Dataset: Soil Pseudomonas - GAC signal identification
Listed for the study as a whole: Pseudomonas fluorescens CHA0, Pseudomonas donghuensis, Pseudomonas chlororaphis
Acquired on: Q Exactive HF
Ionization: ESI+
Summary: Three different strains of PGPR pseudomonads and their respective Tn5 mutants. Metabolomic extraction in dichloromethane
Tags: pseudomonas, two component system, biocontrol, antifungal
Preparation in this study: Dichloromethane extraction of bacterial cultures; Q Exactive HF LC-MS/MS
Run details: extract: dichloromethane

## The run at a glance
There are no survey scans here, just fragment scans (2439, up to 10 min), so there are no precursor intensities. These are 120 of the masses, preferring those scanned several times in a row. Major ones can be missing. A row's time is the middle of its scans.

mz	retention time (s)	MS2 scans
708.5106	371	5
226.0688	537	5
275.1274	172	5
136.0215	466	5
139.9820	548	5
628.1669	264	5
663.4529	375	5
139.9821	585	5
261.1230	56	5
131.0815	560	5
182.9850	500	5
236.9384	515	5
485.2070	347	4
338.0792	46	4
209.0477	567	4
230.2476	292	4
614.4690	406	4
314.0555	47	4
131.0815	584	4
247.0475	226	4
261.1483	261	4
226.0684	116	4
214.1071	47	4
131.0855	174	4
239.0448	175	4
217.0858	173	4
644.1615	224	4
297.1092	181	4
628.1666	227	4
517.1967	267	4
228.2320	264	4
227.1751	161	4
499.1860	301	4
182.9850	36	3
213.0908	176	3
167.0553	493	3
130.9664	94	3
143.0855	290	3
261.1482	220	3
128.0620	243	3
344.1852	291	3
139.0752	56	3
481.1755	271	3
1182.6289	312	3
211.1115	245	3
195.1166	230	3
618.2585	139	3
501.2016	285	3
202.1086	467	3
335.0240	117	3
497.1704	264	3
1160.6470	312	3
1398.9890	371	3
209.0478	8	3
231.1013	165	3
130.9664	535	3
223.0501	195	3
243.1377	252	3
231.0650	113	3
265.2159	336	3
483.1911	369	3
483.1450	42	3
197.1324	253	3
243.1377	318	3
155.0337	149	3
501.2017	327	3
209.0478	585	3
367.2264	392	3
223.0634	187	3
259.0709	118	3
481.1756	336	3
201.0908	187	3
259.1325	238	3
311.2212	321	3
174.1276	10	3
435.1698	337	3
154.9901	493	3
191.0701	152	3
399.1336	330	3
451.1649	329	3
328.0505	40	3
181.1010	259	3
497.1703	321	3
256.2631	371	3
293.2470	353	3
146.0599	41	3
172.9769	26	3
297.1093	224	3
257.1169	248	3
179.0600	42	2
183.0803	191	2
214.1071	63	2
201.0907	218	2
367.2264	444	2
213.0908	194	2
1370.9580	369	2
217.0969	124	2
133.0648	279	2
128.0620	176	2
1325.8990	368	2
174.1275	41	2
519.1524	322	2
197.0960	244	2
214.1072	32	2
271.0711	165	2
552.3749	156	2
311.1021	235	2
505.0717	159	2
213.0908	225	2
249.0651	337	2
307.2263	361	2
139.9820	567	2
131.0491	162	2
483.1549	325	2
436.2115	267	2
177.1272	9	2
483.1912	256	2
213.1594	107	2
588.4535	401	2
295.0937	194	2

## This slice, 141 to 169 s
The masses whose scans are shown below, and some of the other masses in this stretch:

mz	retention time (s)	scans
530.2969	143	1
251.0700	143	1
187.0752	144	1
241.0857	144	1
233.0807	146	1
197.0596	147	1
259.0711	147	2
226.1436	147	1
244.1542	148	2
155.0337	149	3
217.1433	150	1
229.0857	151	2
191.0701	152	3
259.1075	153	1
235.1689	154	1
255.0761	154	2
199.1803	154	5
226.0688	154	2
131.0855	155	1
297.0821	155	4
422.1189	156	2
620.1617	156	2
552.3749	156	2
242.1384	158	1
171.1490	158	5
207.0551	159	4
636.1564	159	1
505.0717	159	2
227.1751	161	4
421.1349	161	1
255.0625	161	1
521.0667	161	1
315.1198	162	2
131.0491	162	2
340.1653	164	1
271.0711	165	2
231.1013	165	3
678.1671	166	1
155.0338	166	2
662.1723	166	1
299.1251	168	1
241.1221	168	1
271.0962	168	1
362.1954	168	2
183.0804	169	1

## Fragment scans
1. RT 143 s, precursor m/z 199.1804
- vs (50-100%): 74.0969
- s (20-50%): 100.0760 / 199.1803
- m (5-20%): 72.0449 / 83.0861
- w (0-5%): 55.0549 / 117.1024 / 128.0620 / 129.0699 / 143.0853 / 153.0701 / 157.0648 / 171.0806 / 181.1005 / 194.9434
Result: Likely formula C11H22N2O ([M+H]+, ion C11H23N2O+). Estimated probability 0.95. Class: Organic carbonic acids and derivatives.
Peaks:
  72.0449 C3H6NO+
  74.0969 C4H12N+
  83.0861 C6H11+
  100.0760 C5H10NO+ (loss of C6H13N)
  199.1803 precursor
Possible structures for C11H22N2O [M+H]+ (probability):
  3-cyclohexyl-1,1-diethylurea, CCN(CC)C(=O)NC1CCCCC1 0.20
  not listed 0.80

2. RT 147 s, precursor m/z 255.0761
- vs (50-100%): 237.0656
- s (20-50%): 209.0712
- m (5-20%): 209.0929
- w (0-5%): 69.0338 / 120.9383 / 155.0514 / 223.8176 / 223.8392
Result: Likely formula C14H10N2O3 ([M+H]+, ion C14H11N2O3+). Estimated probability 0.78.
Peaks:
  209.0712 C13H9N2O+ (loss of CH2O2)
  237.0656 C14H9N2O2+ (loss of H2O)

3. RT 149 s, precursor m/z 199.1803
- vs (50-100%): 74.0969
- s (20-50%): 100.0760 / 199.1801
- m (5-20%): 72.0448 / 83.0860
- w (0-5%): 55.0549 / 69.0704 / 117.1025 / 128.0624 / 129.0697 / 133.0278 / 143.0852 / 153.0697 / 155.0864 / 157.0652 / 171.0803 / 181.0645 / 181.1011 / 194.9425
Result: The ion is C11H23N2O+. Estimated probability 1.00. Class: Organic carbonic acids and derivatives. May be an in-source fragment.
Peaks:
  72.0448 C3H6NO+
  74.0969 C4H12N+
  83.0860 C6H11+
  100.0760 C5H10NO+ (loss of C6H13N)
  199.1801 precursor

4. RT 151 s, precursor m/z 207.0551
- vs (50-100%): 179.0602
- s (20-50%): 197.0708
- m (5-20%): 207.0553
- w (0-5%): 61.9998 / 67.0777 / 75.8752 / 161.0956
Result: The ion is C13H7N2O+. Estimated probability 1.00.
Peaks:
  179.0602 C12H7N2+ (loss of CO)
  207.0553 precursor

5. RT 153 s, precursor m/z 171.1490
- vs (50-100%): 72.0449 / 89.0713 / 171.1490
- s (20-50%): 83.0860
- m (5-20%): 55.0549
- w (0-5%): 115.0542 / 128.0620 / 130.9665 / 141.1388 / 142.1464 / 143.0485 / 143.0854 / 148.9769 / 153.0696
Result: Likely formula C9H18N2O ([M+H]+, ion C9H19N2O+). Estimated probability 0.90.
Peaks:
  55.0549 C4H7+
  72.0449 C3H6NO+ (loss of C6H13N)
  83.0860 C6H11+ (loss of C3H8N2O)
  89.0713 C3H9N2O+ (loss of C6H10)
  171.1490 precursor
Possible structures for C9H18N2O [M+H]+ (probability):
  3-Cyclohexyl-1,1-dimethylurea, CN(C)C(=O)NC1CCCCC1 0.28
  not listed 0.72

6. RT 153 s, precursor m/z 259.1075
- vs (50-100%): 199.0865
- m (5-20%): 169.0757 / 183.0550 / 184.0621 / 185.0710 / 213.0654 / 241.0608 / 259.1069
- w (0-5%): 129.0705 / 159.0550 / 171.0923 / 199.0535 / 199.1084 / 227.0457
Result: The ion is C14H15N2O3+. Estimated probability 0.99.
Peaks:
  169.0757 C11H9N2+ (loss of C3H6O3)
  183.0550 C11H7N2O+ (loss of C3H8O2)
  185.0710 C11H9N2O+ (loss of C3H6O2)
  199.0865 C12H11N2O+ (loss of C2H4O2)
  213.0654 C12H9N2O2+ (loss of C2H6O)
  259.1069 precursor

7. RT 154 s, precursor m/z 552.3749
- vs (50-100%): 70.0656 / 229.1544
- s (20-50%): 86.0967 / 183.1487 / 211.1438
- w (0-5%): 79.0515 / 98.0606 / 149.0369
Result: The ion is C28H50N5O6+. Estimated probability 1.00. Class: Carboxylic acids and derivatives.
Peaks:
  70.0656 C4H8N+
  86.0967 C5H12N+
  98.0606 C5H8NO+
  183.1487 C10H19N2O+
  211.1438 C11H19N2O2+
  229.1544 C11H21N2O3+

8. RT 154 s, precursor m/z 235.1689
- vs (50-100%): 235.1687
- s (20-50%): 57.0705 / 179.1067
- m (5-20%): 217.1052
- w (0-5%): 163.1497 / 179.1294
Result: Likely formula C15H22O2 ([M+H]+, ion C15H23O2+). Estimated probability 0.91.
Peaks:
  57.0705 C4H9+
  179.1067 C11H15O2+ (loss of C4H8)
  235.1687 precursor
Possible structures for C15H22O2 [M+H]+ (probability):
  3,5-Ditert-butyl-4-hydroxybenzaldehyde, CC(C)(C)c1cc(C=O)cc(C(C)(C)C)c1O 0.37
  3,5-Di-tert-butylsalicylaldehyde, CC(C)(C)c1cc(C=O)c(O)c(C(C)(C)C)c1 0.05
  not listed 0.58

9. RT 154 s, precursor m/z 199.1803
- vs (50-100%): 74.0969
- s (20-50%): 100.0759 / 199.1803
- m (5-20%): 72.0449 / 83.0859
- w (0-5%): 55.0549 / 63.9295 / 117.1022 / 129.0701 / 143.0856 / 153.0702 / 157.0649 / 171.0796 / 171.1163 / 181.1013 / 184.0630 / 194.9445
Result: The ion is C11H23N2O+. Estimated probability 1.00. Class: Organic carbonic acids and derivatives. May be an in-source fragment.
Peaks:
  72.0449 C3H6NO+
  74.0969 C4H12N+
  83.0859 C6H11+
  100.0759 C5H10NO+ (loss of C6H13N)
  199.1803 precursor

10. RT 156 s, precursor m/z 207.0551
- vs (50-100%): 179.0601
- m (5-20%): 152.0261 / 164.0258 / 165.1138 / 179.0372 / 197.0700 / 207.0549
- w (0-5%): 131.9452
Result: C13H8N2O2, seen as [M+H-H2O]+; assigned to phenazine-1-carboxylic acid, O=C(O)c1cccc2nc3ccccc3nc12. Estimated probability 0.95.
Peaks:
  179.0601 C12H7N2+ (loss of CO)
  207.0549 precursor
Possible structures for C13H8N2O2 [M+H-H2O]+ (probability):
  phenazine-1-carboxylic acid, O=C(O)c1cccc2nc3ccccc3nc12 0.95
  not listed 0.05

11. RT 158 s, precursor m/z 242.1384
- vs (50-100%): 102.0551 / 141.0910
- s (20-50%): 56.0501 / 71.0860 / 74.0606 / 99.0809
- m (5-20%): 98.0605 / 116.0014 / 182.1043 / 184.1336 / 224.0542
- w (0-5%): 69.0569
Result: Likely formula C12H19NO4 ([M+H]+, ion C12H20NO4+). Estimated probability 0.99. Class: Carboxylic acids and derivatives.
Peaks:
  56.0501 C3H6N+
  71.0860 C5H11+
  74.0606 C3H8NO+
  98.0605 C5H8NO+
  99.0809 C6H11O+
  102.0551 C4H8NO2+
  141.0910 C8H13O2+
  184.1336 C10H18NO2+ (loss of C2H2O2)
Possible structures for C12H19NO4 [M+H]+ (probability):
  3-oxo-C8-homoserine lactone, CCCCCC(=O)CC(=O)NC1CCOC1=O 0.27
  CCCCCC(=O)CC(=O)NC1C(=O)OC1C (in silico) 0.03
  not listed 0.70

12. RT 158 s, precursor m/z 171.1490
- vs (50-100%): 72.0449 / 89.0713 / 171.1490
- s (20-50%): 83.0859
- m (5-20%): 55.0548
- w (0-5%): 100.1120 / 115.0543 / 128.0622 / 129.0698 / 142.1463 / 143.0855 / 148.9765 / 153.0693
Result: Likely formula C9H18N2O ([M+H]+, ion C9H19N2O+). Estimated probability 0.90.
Peaks:
  55.0548 C4H7+
  72.0449 C3H6NO+ (loss of C6H13N)
  83.0859 C6H11+ (loss of C3H8N2O)
  89.0713 C3H9N2O+ (loss of C6H10)
  171.1490 precursor
Possible structures for C9H18N2O [M+H]+ (probability):
  3-Cyclohexyl-1,1-dimethylurea, CN(C)C(=O)NC1CCCCC1 0.28
  not listed 0.72

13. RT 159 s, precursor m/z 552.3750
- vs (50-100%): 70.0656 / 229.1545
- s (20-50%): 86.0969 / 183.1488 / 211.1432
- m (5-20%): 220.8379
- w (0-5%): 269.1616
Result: The ion is C28H50N5O6+. Estimated probability 1.00. Class: Carboxylic acids and derivatives.
Peaks:
  70.0656 C4H8N+
  86.0969 C5H12N+
  183.1488 C10H19N2O+
  211.1432 C9H17N5O+•
  229.1545 C11H21N2O3+

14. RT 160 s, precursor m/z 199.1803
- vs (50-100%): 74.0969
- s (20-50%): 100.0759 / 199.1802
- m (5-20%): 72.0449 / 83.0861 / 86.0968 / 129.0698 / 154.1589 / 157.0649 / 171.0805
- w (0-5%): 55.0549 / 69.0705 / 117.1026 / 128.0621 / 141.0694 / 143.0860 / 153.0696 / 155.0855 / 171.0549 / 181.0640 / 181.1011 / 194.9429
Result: The ion is C11H23N2O+. Estimated probability 0.98. Class: Organic carbonic acids and derivatives. May be an in-source fragment.
Peaks:
  72.0449 C3H6NO+
  74.0969 C4H12N+
  83.0861 C6H11+
  86.0968 C5H12N+
  100.0759 C5H10NO+ (loss of C6H13N)
  154.1589 C10H20N+ (loss of CH3NO)
  199.1802 precursor

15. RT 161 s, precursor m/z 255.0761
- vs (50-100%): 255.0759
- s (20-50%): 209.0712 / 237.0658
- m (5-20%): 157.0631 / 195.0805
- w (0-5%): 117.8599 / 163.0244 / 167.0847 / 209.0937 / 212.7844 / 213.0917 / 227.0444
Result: Likely formula C14H10N2O3 ([M+H]+, ion C14H11N2O3+). Estimated probability 0.91.
Peaks:
  209.0712 C13H9N2O+ (loss of CH2O2)
  227.0444 C12H7N2O3+ (loss of C2H4)
  237.0658 C14H9N2O2+ (loss of H2O)
  255.0759 precursor
Possible structures for C14H10N2O3 [M+H]+ (probability):
  6-(hydroxymethyl)phenazine-1-carboxylic acid, O=C(O)c1cccc2nc3c(CO)cccc3nc12 0.22
  not listed 0.78

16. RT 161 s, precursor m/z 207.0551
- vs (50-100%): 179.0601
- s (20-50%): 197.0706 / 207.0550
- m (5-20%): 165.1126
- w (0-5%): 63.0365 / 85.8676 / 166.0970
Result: C13H8N2O2, seen as [M+H-H2O]+; assigned to phenazine-1-carboxylic acid, O=C(O)c1cccc2nc3ccccc3nc12. Estimated probability 0.96.
Peaks:
  179.0601 C12H7N2+ (loss of CO)
  207.0550 precursor
Possible structures for C13H8N2O2 [M+H-H2O]+ (probability):
  phenazine-1-carboxylic acid, O=C(O)c1cccc2nc3ccccc3nc12 0.96
  not listed 0.04

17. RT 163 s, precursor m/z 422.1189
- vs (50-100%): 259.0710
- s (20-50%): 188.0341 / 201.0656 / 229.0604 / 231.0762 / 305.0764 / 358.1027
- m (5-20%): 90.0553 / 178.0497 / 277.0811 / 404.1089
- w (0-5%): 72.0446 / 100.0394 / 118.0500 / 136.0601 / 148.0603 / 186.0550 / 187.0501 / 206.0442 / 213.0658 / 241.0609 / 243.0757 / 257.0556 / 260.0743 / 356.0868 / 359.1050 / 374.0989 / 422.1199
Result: Likely formula C18H19N3O9 ([M+H]+, ion C18H20N3O9+). Estimated probability 0.72.
Peaks:
  90.0553 C3H8NO2+
  178.0497 C9H8NO3+
  188.0341 C10H6NO3+
  201.0656 C11H9N2O2+
  229.0604 C12H9N2O3+
  231.0762 C12H11N2O3+
  257.0556 C13H9N2O4+
  259.0710 C13H11N2O4+
  305.0764 C14H13N2O6+
  358.1027 C17H16N3O6+ (loss of CH2O2 + H2O)
  404.1089 C18H18N3O8+ (loss of H2O)
  422.1199 precursor

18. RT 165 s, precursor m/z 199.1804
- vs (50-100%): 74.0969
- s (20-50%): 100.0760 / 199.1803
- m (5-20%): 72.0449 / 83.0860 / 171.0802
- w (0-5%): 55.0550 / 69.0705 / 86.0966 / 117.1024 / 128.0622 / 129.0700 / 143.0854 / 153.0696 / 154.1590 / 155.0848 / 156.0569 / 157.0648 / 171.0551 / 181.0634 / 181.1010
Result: The ion is C11H23N2O+. Estimated probability 0.98. Class: Organic carbonic acids and derivatives. May be an in-source fragment.
Peaks:
  72.0449 C3H6NO+
  74.0969 C4H12N+
  83.0860 C6H11+
  100.0760 C5H10NO+ (loss of C6H13N)
  199.1803 precursor

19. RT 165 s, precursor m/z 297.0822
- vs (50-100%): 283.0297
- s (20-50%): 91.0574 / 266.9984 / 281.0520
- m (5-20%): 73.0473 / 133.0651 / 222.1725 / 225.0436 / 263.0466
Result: Reads as iron adduct ion (FeC10H25O4S+). Estimated probability 0.68.

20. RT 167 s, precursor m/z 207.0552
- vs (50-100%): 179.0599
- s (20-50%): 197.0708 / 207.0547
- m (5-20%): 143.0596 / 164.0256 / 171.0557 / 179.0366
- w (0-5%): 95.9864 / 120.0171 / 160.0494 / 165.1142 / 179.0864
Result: C13H8N2O2, seen as [M+H-H2O]+; assigned to phenazine-1-carboxylic acid, O=C(O)c1cccc2nc3ccccc3nc12. Estimated probability 0.92.
Peaks:
  179.0599 C12H7N2+ (loss of CO)
  207.0547 precursor
Possible structures for C13H8N2O2 [M+H-H2O]+ (probability):
  phenazine-1-carboxylic acid, O=C(O)c1cccc2nc3ccccc3nc12 0.92
  not listed 0.08

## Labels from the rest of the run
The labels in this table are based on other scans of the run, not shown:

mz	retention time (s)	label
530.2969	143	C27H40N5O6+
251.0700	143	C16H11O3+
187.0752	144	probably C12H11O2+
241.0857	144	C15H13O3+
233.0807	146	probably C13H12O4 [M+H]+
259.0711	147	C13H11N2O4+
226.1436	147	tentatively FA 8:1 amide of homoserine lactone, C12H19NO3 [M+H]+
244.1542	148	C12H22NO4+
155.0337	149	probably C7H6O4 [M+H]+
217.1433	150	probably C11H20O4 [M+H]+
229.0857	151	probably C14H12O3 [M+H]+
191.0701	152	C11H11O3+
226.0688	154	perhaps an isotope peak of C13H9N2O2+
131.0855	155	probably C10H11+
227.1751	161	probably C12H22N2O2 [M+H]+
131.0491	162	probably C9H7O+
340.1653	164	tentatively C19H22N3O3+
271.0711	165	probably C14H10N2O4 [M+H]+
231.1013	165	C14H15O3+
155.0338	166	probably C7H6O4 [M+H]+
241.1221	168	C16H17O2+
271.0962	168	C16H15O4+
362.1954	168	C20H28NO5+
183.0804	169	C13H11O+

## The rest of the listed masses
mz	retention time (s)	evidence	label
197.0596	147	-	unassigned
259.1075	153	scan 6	C14H15N2O3+
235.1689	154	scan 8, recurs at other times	probably C15H22O2 [M+H]+ (perhaps background, or a peak's tail)
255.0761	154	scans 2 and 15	probably C14H10N2O3 [M+H]+
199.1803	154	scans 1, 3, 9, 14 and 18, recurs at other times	probably C11H22N2O [M+H]+ (perhaps background, or a peak's tail)
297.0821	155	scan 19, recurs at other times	probably an iron adduct ion (perhaps background, or a peak's tail)
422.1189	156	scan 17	probably C18H19N3O9 [M+H]+
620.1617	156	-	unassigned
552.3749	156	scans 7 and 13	C28H50N5O6+
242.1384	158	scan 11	probably C12H19NO4 [M+H]+
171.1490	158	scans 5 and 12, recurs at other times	probably C9H18N2O [M+H]+ (perhaps background, or a peak's tail)
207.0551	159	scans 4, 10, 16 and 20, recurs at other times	phenazine-1-carboxylic acid, C13H8N2O2 [M+H-H2O]+ (perhaps background, or a peak's tail)
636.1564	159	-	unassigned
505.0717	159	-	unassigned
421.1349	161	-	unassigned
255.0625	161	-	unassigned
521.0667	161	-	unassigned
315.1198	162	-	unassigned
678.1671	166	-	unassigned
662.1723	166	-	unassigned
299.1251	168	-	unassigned